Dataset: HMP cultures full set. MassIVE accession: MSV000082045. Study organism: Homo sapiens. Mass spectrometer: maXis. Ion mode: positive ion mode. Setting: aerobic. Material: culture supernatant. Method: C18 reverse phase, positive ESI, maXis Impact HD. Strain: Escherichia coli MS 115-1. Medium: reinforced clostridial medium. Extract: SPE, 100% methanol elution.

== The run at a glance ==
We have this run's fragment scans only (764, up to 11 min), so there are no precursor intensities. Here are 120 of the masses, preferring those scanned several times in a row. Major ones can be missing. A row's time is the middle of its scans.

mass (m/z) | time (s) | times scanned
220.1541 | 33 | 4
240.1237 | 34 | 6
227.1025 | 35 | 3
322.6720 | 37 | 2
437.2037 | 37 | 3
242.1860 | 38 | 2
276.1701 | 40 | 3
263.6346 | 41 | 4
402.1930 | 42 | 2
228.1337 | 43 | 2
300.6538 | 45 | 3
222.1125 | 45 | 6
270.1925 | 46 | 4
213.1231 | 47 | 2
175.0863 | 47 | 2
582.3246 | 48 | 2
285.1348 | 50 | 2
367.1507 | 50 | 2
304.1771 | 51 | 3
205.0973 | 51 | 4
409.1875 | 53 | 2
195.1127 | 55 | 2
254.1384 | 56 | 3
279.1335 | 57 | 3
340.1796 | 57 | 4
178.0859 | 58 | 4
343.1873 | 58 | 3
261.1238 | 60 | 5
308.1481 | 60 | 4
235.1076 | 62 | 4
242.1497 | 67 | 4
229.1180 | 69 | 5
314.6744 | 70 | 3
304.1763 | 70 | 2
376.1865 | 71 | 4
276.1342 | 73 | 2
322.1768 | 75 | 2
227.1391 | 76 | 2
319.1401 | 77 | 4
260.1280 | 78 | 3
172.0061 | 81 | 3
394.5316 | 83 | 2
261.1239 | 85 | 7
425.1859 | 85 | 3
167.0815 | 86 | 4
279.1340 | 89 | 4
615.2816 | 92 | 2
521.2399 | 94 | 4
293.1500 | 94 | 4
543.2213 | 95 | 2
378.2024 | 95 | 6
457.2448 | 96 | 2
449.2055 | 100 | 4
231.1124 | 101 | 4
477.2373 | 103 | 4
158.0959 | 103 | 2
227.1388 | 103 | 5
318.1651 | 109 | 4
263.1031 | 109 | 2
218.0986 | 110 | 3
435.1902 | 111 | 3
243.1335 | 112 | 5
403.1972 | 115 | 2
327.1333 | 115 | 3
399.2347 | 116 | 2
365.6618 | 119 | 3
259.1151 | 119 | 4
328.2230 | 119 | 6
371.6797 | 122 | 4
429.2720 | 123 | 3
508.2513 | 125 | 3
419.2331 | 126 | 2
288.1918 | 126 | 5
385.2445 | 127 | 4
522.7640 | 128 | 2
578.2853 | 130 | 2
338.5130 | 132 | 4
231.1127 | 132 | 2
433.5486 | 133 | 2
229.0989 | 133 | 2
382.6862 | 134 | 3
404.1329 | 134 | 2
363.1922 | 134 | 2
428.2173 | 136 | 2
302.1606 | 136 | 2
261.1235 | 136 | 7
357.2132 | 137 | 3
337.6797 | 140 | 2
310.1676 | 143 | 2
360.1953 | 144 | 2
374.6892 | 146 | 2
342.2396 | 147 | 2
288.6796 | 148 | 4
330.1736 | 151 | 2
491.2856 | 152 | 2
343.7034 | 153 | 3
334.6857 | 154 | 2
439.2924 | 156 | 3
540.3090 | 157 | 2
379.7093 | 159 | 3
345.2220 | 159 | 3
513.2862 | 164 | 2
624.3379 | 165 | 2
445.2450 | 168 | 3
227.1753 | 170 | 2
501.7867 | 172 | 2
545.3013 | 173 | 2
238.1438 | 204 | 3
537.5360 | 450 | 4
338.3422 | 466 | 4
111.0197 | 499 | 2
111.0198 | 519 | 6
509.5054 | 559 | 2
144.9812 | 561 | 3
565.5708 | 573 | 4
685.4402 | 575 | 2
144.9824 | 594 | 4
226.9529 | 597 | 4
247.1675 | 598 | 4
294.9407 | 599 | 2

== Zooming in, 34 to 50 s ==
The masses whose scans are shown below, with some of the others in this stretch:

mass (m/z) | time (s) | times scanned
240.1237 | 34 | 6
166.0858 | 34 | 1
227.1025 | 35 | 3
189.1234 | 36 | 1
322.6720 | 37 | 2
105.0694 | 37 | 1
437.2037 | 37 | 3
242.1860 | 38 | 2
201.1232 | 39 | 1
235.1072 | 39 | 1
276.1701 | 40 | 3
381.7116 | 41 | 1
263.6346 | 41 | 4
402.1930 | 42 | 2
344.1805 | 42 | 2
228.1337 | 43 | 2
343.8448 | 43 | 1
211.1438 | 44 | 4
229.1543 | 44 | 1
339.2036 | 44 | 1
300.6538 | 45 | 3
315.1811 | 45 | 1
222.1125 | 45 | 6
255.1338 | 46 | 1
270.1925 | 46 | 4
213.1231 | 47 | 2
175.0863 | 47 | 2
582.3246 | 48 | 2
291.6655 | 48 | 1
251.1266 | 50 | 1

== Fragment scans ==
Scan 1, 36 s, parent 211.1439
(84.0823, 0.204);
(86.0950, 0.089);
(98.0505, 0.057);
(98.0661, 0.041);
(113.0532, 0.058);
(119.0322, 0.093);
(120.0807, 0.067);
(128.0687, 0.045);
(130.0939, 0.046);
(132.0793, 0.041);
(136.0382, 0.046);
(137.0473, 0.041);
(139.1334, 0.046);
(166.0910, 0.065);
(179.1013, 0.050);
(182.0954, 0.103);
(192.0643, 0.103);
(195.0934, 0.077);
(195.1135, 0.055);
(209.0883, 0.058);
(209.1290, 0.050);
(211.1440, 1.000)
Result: Likely formula C11H18N2O2 ([M+H]+, ion C11H19N2O2+).

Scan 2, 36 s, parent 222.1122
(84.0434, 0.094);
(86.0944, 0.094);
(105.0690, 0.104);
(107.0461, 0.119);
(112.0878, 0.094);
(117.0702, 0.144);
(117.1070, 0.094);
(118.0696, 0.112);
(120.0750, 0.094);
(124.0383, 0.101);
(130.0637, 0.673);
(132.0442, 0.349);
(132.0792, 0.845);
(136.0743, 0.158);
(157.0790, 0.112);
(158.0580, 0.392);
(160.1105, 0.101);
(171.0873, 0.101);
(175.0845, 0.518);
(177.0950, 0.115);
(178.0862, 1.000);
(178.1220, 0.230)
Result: Likely formula C12H15NO3 ([M+H]+, ion C12H16NO3+).
Peaks: 84.0434 C4H6NO+; 105.0690 C8H9+; 117.0702 C9H9+; 124.0383 C6H6NO2+ (C6H10O lost); 130.0637 C9H8N+ (C3H8O3 lost); 132.0442 C8H6NO+ (C4H10O2 lost); 132.0792 C9H10N+ (C3H6O3 lost); 136.0743 C8H10NO+ (C4H6O2 lost); 160.1105 C11H14N+ (CH2O3 lost); 178.0862 C10H12NO2+ (C2H4O lost); 178.1220 C11H16NO+ (CO2 lost)

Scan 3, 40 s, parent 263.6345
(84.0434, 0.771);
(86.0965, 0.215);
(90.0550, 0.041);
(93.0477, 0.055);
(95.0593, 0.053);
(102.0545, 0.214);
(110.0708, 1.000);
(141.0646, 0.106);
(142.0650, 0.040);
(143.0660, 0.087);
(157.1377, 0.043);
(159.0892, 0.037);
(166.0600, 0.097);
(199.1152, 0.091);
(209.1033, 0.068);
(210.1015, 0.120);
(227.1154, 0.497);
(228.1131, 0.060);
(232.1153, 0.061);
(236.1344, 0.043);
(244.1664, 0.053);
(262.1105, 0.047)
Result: No annotation.

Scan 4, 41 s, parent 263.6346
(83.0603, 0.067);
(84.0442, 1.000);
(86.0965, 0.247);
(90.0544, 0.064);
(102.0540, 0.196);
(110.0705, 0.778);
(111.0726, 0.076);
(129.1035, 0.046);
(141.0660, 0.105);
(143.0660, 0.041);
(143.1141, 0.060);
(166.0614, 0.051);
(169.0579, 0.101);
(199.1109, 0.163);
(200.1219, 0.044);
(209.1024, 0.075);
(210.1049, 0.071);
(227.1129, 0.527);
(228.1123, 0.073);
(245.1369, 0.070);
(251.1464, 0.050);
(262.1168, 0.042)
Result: Unassigned.

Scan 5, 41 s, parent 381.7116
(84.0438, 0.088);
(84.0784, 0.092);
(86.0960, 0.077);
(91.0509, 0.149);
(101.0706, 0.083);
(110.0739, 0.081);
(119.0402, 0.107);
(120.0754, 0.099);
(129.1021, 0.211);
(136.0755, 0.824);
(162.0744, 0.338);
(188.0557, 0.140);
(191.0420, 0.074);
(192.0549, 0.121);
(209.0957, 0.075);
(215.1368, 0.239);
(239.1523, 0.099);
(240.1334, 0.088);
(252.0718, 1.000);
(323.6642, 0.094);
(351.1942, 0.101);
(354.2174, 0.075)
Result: Low-mass fragments fit 101.0706 C4H9N2O+, 86.0960 C5H12N+, 84.0438 C4H6NO+.

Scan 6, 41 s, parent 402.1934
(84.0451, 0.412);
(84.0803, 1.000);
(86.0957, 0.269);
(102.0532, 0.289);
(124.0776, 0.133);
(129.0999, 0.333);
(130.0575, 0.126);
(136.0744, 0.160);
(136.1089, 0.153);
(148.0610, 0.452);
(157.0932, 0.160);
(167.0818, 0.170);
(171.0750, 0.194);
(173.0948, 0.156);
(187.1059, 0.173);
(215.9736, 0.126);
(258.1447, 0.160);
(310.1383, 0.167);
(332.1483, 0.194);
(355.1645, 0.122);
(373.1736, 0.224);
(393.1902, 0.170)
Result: Low-mass fragments fit 86.0957 C5H12N+, 84.0803 C5H10N+, 84.0451 C4H6NO+. Commonly read as 86.0957 (leucine or isoleucine immonium), 84.0803 (lysine or pipecolate immonium), 84.0451 (glutamate or glutamine fragment), though other structures fit.

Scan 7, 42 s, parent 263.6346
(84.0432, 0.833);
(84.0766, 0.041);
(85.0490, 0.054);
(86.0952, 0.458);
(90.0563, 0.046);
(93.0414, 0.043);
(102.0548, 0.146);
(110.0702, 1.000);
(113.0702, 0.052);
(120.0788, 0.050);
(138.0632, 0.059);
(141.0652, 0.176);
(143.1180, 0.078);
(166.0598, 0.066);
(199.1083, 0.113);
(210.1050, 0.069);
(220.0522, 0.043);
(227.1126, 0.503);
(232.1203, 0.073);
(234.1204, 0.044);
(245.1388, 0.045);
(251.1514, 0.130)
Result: No confident match or formula.

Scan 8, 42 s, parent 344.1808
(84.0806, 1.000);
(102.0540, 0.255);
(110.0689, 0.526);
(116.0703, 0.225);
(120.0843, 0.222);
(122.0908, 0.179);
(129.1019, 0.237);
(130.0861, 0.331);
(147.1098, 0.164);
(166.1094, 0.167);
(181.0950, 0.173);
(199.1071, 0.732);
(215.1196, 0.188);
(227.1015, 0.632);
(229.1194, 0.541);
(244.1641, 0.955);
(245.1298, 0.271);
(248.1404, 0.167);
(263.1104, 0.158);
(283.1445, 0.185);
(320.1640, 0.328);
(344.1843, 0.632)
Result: Formula candidates: C15H26N3O6+, score 0.11. Low-mass fragments fit 116.0703 C5H10NO2+, 102.0540 C4H8NO2+, 84.0806 C5H10N+. Commonly read as 84.0806 (lysine or pipecolate immonium), though other structures fit.

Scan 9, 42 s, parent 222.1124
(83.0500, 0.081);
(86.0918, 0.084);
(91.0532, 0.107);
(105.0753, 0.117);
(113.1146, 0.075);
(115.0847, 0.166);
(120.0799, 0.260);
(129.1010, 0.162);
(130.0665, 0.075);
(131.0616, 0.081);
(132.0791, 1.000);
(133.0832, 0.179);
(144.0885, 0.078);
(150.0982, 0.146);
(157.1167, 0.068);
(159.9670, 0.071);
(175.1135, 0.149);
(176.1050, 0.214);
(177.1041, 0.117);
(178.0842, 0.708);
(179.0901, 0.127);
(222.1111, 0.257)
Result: The ion is C12H16NO3+. A better scan would help confirm this. Some main peaks are unassigned, so the spectrum may be mixed.

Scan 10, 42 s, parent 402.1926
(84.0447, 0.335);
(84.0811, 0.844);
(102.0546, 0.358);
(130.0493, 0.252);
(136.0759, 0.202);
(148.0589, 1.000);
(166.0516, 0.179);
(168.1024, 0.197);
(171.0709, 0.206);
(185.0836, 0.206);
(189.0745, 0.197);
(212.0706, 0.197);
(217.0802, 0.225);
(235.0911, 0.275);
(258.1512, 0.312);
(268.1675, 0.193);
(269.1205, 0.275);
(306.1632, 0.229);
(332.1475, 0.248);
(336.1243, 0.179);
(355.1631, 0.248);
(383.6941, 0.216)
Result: Low-mass fragments fit 136.0759 C8H10NO+, 130.0493 C5H8NO3+, 102.0546 C4H8NO2+, 84.0811 C5H10N+, 84.0447 C4H6NO+. Commonly read as 136.0759 (tyrosine immonium), 84.0811 (lysine or pipecolate immonium), 84.0447 (glutamate or glutamine fragment), though other structures fit.

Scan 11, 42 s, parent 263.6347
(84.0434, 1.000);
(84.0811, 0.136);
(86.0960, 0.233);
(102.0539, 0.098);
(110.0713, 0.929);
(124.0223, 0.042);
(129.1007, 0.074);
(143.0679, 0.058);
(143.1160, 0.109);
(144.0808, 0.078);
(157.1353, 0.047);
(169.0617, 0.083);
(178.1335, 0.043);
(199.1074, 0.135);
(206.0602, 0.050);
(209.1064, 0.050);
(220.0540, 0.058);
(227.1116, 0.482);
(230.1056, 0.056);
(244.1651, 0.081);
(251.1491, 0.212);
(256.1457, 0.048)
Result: Unknown.

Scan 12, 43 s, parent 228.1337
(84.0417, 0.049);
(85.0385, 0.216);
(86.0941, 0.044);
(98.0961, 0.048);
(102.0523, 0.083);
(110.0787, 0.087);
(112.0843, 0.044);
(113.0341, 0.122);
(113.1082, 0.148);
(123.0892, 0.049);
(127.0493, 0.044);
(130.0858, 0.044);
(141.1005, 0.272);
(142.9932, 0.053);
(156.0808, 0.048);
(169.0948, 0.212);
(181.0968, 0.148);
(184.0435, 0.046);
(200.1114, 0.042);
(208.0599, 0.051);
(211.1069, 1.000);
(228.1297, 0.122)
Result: Likely formula C10H17N3O3 ([M+H]+, ion C10H18N3O3+). Class: Carboxylic acids and derivatives. A better scan would help confirm this.
Candidates for C10H17N3O3 [M+H]+, with the chance of each: CC(C)CC1NC(=O)C(CC(N)=O)NC1=O, p=0.27; Cordycedipeptide A, CCC(C)C1NC(=O)C(CC(N)=O)NC1=O, p=0.11; none of these, p=0.62
Peaks: 85.0385 C3H5N2O+; 98.0961 C6H12N+; 113.0341 C4H5N2O2+; 113.1082 C6H13N2+; 127.0493 C5H7N2O2+; 130.0858 C6H12NO2+ (C4H6N2O lost); 181.0968 C9H13N2O2+ (CH5NO lost); 211.1069 C10H15N2O3+ (NH3 lost)

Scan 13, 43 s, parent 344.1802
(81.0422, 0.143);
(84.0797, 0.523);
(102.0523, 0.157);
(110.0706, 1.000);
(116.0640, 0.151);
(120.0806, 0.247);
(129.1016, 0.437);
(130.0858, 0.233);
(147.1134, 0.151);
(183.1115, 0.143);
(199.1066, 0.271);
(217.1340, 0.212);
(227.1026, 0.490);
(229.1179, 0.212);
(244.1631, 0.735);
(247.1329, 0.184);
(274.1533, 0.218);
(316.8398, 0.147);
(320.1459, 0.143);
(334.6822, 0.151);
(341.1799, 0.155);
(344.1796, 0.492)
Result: Likely formula C15H25N3O6 ([M+H]+, ion C15H26N3O6+).
Peaks: 84.0797 C5H10N+; 110.0706 C5H8N3+; 129.1016 C6H13N2O+; 130.0858 C6H12NO2+; 147.1134 C6H15N2O2+; 183.1115 C9H15N2O2+; 199.1066 C9H15N2O3+; 217.1340 C13H17N2O+; 227.1026 C10H15N2O4+; 229.1179 C10H17N2O4+; 244.1631 C11H22N3O3+; 344.1796 precursor

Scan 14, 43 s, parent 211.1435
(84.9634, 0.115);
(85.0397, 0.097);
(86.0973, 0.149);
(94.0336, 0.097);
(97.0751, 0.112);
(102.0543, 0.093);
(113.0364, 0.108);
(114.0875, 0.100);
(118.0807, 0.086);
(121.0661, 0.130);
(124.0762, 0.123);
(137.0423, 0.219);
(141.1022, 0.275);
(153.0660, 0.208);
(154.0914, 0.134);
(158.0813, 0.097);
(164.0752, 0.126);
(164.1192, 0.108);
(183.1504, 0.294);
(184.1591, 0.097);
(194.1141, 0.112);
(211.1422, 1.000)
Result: Ion formula probably C11H19N2O2+.

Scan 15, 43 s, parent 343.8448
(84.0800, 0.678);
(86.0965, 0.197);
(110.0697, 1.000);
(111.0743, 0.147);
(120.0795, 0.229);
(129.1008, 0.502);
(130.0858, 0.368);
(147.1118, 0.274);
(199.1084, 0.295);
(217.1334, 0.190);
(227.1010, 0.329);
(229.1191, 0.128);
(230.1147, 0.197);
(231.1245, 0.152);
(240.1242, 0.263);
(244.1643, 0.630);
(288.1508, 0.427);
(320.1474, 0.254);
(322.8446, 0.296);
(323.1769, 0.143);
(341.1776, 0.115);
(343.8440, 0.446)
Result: Low-mass fragments fit 86.0965 C5H12N+, 84.0800 C5H10N+. Commonly read as 86.0965 (leucine or isoleucine immonium), 84.0800 (lysine or pipecolate immonium), though other structures fit.

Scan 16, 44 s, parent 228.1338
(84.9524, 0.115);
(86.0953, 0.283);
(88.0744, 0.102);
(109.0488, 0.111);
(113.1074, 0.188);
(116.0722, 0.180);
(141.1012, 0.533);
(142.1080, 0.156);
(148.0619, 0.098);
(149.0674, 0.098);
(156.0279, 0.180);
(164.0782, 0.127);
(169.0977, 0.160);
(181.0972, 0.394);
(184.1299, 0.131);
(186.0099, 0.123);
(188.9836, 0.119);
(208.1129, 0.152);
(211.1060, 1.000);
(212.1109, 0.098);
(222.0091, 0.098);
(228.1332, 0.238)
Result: Likely formula C10H17N3O3 ([M+H]+, ion C10H18N3O3+).
Candidates for C10H17N3O3 [M+H]+, with the chance of each: CC(C)CC1NC(=O)C(CC(N)=O)NC1=O, p=0.19; Cordycedipeptide A, CCC(C)C1NC(=O)C(CC(N)=O)NC1=O, p=0.10; none of these, p=0.71
Peaks: 86.0953 C5H12N+; 88.0744 C4H10NO+; 113.1074 C6H13N2+; 141.1012 C7H13N2O+ (C3H5NO2 lost); 169.0977 C8H13N2O2+ (C2H5NO lost); 181.0972 C9H13N2O2+ (CH5NO lost); 211.1060 C10H15N2O3+ (NH3 lost); 228.1332 precursor

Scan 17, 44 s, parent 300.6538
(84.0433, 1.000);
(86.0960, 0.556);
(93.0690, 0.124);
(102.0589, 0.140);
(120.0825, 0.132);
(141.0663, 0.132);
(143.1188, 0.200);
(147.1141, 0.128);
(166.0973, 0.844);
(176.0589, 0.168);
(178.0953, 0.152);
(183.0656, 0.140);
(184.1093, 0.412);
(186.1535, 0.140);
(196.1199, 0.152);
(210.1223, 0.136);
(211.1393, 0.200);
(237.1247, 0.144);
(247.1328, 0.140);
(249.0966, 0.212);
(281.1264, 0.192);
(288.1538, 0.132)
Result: Low-mass fragments fit 86.0960 C5H12N+. Commonly read as 86.0960 (leucine or isoleucine immonium), though other structures fit.

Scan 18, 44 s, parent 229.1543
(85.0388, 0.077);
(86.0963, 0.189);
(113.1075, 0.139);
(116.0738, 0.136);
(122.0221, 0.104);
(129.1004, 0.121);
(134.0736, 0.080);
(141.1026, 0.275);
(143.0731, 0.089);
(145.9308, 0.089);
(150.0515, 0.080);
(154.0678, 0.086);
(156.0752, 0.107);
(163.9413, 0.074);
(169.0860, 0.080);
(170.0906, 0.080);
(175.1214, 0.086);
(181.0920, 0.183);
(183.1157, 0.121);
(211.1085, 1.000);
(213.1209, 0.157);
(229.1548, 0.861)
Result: Ion formula probably C11H21N2O3+. Some main peaks are unassigned, so the spectrum may be mixed.

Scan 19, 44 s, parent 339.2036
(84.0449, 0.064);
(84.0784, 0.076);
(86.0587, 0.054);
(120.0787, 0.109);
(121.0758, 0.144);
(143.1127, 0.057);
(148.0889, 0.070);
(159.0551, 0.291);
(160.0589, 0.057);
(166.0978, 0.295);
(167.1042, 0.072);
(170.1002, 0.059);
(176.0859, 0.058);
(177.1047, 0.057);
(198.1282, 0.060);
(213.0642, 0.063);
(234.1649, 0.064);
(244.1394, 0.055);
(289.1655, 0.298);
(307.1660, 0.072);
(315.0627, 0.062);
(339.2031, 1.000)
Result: Low-mass fragments fit 86.0587 C4H8NO+, 84.0449 C4H6NO+. Commonly read as 84.0449 (glutamate or glutamine fragment), though other structures fit.

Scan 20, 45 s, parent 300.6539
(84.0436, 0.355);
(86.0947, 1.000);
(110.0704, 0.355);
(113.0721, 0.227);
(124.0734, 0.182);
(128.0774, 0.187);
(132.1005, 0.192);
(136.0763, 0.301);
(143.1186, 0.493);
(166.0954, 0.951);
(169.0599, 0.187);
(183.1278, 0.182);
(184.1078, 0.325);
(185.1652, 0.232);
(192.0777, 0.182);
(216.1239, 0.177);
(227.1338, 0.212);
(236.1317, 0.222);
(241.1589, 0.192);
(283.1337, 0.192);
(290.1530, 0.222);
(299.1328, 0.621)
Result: Low-mass fragments fit 84.0436 C4H6NO+. Commonly read as 84.0436 (glutamate or glutamine fragment), though other structures fit.

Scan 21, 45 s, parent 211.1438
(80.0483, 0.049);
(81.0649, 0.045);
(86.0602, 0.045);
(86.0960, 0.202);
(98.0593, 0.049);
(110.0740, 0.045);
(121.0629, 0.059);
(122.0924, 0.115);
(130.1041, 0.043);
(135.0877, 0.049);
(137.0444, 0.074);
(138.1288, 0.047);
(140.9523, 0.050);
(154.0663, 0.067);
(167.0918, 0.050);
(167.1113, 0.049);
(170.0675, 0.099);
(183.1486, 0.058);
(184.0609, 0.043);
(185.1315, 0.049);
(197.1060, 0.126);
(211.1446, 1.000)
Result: Likely formula C11H18N2O2 ([M+H]+, ion C11H19N2O2+).

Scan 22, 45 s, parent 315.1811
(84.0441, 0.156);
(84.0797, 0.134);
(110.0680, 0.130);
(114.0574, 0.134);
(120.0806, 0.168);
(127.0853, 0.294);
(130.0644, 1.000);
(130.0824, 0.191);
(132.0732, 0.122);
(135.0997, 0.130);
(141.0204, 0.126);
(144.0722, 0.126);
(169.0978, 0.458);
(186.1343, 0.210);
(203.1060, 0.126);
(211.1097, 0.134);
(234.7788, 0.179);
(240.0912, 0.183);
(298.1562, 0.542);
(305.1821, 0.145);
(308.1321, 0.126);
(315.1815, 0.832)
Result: Likely formula C17H22N4O2 ([M+H]+, ion C17H23N4O2+). A better scan would help confirm this.
Peaks: 84.0441 C4H6NO+; 84.0797 C5H10N+; 127.0853 C6H11N2O+; 130.0644 C9H8N+; 169.0978 C8H13N2O2+; 203.1060 C13H15O2+; 298.1562 C17H20N3O2+ (NH3 lost); 315.1815 precursor

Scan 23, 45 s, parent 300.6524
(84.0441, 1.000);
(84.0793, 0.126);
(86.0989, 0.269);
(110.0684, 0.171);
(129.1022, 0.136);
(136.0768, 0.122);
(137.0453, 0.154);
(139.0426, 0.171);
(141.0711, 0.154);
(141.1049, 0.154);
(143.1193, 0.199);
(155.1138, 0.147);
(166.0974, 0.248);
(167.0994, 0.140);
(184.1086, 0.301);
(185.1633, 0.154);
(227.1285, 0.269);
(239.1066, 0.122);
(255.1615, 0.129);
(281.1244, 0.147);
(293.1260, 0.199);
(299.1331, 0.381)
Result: Low-mass fragments fit 84.0793 C5H10N+, 84.0441 C4H6NO+. Commonly read as 84.0441 (glutamate or glutamine fragment), though other structures fit.

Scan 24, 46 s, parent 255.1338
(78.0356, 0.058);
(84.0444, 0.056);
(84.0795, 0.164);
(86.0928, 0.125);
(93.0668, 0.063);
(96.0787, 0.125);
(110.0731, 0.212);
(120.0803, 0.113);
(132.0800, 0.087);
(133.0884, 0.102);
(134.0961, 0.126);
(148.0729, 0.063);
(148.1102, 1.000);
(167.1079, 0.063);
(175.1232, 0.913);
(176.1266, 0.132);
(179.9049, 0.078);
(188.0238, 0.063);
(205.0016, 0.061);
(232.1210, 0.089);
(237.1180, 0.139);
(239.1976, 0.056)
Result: Tentatively pyrraline, NC(CCCCn1c(C=O)ccc1CO)C(=O)O or a related isomer (C12H18N2O4, [M+H]+).
Candidates for C12H18N2O4 [M+H]+, with the chance of each: pyrraline, NC(CCCCn1c(C=O)ccc1CO)C(=O)O, p=0.48; none of these, p=0.52
Peaks: 84.0444 C4H6NO+; 84.0795 C5H10N+; 93.0668 C2H9N2O2+; 132.0800 C9H10N+; 133.0884 C9H11N+•; 134.0961 C9H12N+; 175.1232 C11H15N2+ (CH4O4 lost)

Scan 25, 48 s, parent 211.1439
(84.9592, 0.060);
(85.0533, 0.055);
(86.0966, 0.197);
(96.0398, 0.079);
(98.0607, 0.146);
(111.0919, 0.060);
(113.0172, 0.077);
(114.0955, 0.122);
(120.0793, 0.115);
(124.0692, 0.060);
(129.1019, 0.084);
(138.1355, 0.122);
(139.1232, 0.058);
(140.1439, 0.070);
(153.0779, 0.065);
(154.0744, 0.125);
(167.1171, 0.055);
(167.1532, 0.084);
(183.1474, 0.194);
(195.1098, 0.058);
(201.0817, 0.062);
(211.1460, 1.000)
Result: Formula candidates: C11H19N2O2+, score 0.37. Neutral losses: CO to 183.1474, CO2 to 167.1532. Low-mass fragments fit 140.1439 C9H18N+, 139.1232 C8H15N2+, 111.0919 C6H11N2+, 98.0607 C5H8NO+, 86.0966 C5H12N+. Commonly read as 86.0966 (leucine or isoleucine immonium), though other structures fit.

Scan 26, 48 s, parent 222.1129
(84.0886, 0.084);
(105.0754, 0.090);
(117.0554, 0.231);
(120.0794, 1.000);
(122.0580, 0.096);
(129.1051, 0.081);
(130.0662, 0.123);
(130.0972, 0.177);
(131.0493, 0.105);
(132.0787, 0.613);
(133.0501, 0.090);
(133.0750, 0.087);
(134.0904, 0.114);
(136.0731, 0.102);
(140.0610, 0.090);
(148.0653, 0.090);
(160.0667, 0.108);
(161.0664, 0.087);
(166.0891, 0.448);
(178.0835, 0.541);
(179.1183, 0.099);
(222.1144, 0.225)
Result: Likely formula C12H15NO3 ([M+H]+, ion C12H16NO3+).
Peaks: 117.0554 C5H9O3+; 131.0493 C9H7O+ (C3H9NO2 lost); 222.1144 precursor

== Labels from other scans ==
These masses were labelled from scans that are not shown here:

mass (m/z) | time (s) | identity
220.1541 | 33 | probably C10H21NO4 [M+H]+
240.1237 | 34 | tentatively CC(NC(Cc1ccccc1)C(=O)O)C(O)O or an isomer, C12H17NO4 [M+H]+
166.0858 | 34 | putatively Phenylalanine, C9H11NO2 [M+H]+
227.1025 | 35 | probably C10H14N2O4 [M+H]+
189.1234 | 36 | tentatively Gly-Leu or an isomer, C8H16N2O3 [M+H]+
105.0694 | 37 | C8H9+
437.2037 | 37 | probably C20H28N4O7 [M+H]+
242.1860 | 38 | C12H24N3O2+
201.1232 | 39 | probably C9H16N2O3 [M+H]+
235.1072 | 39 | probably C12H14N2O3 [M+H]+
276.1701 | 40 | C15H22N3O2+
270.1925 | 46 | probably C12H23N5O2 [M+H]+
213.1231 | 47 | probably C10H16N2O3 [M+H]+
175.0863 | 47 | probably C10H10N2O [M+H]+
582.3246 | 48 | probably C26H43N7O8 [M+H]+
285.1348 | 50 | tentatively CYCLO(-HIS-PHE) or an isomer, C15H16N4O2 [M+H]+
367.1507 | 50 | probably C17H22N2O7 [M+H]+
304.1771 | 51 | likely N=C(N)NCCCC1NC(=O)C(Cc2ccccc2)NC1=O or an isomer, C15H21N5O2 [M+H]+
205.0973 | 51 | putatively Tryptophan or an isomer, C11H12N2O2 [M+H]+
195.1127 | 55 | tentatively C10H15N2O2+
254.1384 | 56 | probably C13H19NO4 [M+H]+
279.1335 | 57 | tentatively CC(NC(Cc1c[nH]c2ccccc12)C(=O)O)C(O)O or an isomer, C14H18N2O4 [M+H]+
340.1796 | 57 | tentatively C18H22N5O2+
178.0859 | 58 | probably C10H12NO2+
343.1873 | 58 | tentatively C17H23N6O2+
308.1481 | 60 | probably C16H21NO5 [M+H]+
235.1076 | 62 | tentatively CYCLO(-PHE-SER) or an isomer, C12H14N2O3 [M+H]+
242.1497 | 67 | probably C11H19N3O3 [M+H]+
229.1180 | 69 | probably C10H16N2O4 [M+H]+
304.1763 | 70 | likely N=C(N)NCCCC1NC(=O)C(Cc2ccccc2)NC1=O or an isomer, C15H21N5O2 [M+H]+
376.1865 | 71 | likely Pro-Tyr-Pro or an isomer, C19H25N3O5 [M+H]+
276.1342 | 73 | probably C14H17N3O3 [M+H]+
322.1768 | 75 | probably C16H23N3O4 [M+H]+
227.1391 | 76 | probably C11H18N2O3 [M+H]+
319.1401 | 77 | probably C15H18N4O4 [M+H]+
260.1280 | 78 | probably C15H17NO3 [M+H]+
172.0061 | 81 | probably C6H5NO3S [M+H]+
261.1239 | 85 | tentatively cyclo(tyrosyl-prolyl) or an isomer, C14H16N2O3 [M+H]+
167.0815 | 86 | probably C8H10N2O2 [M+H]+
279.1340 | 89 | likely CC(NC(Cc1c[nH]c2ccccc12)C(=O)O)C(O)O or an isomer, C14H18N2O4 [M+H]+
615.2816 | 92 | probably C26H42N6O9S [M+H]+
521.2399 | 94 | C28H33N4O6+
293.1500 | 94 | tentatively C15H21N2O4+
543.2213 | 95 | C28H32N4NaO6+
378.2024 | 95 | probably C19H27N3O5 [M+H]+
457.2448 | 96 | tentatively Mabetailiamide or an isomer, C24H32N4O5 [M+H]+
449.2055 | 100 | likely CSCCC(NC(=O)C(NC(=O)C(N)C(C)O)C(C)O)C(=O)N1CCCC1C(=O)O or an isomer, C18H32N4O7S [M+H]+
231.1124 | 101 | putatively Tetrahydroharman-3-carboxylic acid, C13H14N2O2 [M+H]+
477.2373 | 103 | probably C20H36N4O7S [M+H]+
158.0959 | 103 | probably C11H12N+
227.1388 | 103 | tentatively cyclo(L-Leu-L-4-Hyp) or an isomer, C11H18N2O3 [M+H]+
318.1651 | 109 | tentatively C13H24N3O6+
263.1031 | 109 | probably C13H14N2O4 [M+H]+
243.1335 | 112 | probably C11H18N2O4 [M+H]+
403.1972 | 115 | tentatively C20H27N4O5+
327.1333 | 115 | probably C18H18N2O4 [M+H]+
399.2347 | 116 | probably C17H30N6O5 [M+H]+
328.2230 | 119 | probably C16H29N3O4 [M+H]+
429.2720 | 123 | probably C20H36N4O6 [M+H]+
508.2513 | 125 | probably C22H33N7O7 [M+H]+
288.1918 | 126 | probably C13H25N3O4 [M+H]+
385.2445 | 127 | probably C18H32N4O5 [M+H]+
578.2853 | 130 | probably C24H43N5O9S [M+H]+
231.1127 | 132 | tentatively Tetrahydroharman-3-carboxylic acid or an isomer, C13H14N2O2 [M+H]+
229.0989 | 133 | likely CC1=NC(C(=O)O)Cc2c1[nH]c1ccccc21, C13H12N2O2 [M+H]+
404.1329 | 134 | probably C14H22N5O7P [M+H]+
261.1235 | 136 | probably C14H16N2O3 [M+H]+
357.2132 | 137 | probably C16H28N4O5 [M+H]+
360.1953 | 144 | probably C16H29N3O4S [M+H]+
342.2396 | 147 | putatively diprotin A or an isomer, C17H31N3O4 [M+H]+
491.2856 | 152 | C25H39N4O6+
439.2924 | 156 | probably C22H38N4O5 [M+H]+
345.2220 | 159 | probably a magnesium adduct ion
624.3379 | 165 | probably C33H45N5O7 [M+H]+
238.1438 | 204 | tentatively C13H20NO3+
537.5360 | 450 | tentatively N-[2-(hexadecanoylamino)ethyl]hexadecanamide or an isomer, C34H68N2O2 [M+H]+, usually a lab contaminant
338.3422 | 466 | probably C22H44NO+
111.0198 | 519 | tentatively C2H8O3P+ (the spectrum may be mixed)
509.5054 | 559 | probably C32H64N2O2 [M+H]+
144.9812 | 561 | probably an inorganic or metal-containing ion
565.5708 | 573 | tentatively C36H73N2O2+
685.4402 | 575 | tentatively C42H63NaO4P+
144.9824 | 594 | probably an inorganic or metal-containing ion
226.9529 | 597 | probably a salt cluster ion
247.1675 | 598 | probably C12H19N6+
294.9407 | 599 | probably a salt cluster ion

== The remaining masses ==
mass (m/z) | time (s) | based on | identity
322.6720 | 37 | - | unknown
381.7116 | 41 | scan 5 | unknown
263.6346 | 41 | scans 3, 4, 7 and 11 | unknown
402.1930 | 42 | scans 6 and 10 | unknown
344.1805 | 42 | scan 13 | probably C15H25N3O6 [M+H]+
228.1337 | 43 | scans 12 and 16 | probably C10H17N3O3 [M+H]+
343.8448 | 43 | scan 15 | unknown
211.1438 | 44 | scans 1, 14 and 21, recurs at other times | probably C11H18N2O2 [M+H]+ (perhaps background, or a peak's tail)
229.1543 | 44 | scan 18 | tentatively C11H21N2O3+ (the spectrum may be mixed)
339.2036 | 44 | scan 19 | unknown
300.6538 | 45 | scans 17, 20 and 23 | unknown
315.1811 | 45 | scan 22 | probably C17H22N4O2 [M+H]+
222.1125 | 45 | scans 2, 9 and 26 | probably C12H15NO3 [M+H]+
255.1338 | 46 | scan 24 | tentatively pyrraline or an isomer, C12H18N2O4 [M+H]+
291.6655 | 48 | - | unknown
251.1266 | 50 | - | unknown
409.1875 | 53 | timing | probably [2M+H]+ of the molecule that gives 205.0973 (putatively Tryptophan or an isomer)
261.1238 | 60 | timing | probably [M+H-H2O]+ of the molecule that gives 279.1335 (tentatively CC(NC(Cc1c[nH]c2ccccc12)C(=O)O)C(O)O or an isomer)
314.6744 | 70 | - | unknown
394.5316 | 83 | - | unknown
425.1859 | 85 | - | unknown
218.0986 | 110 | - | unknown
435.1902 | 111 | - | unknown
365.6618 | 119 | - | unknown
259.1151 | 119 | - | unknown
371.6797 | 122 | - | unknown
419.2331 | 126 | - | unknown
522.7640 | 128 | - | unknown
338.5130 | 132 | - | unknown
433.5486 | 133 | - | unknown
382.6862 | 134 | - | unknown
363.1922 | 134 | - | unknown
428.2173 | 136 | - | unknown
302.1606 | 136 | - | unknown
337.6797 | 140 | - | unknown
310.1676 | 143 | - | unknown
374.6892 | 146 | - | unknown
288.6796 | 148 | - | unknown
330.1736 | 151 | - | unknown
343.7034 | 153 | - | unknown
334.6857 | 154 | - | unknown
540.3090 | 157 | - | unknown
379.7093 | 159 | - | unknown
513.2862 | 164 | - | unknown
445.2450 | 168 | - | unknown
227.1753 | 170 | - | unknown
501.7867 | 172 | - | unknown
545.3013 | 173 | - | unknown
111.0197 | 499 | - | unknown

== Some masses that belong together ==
- At 51 s, 2 masses probably come from one molecule, putatively Tryptophan or an isomer (C11H12N2O2): 205.0973 [M+H]+ and 409.1875 [2M+H]+.
- At 57 s, 2 masses probably come from one molecule, tentatively CC(NC(Cc1c[nH]c2ccccc12)C(=O)O)C(O)O or an isomer (C14H18N2O4): 279.1335 [M+H]+ and 261.1238 [M+H-H2O]+.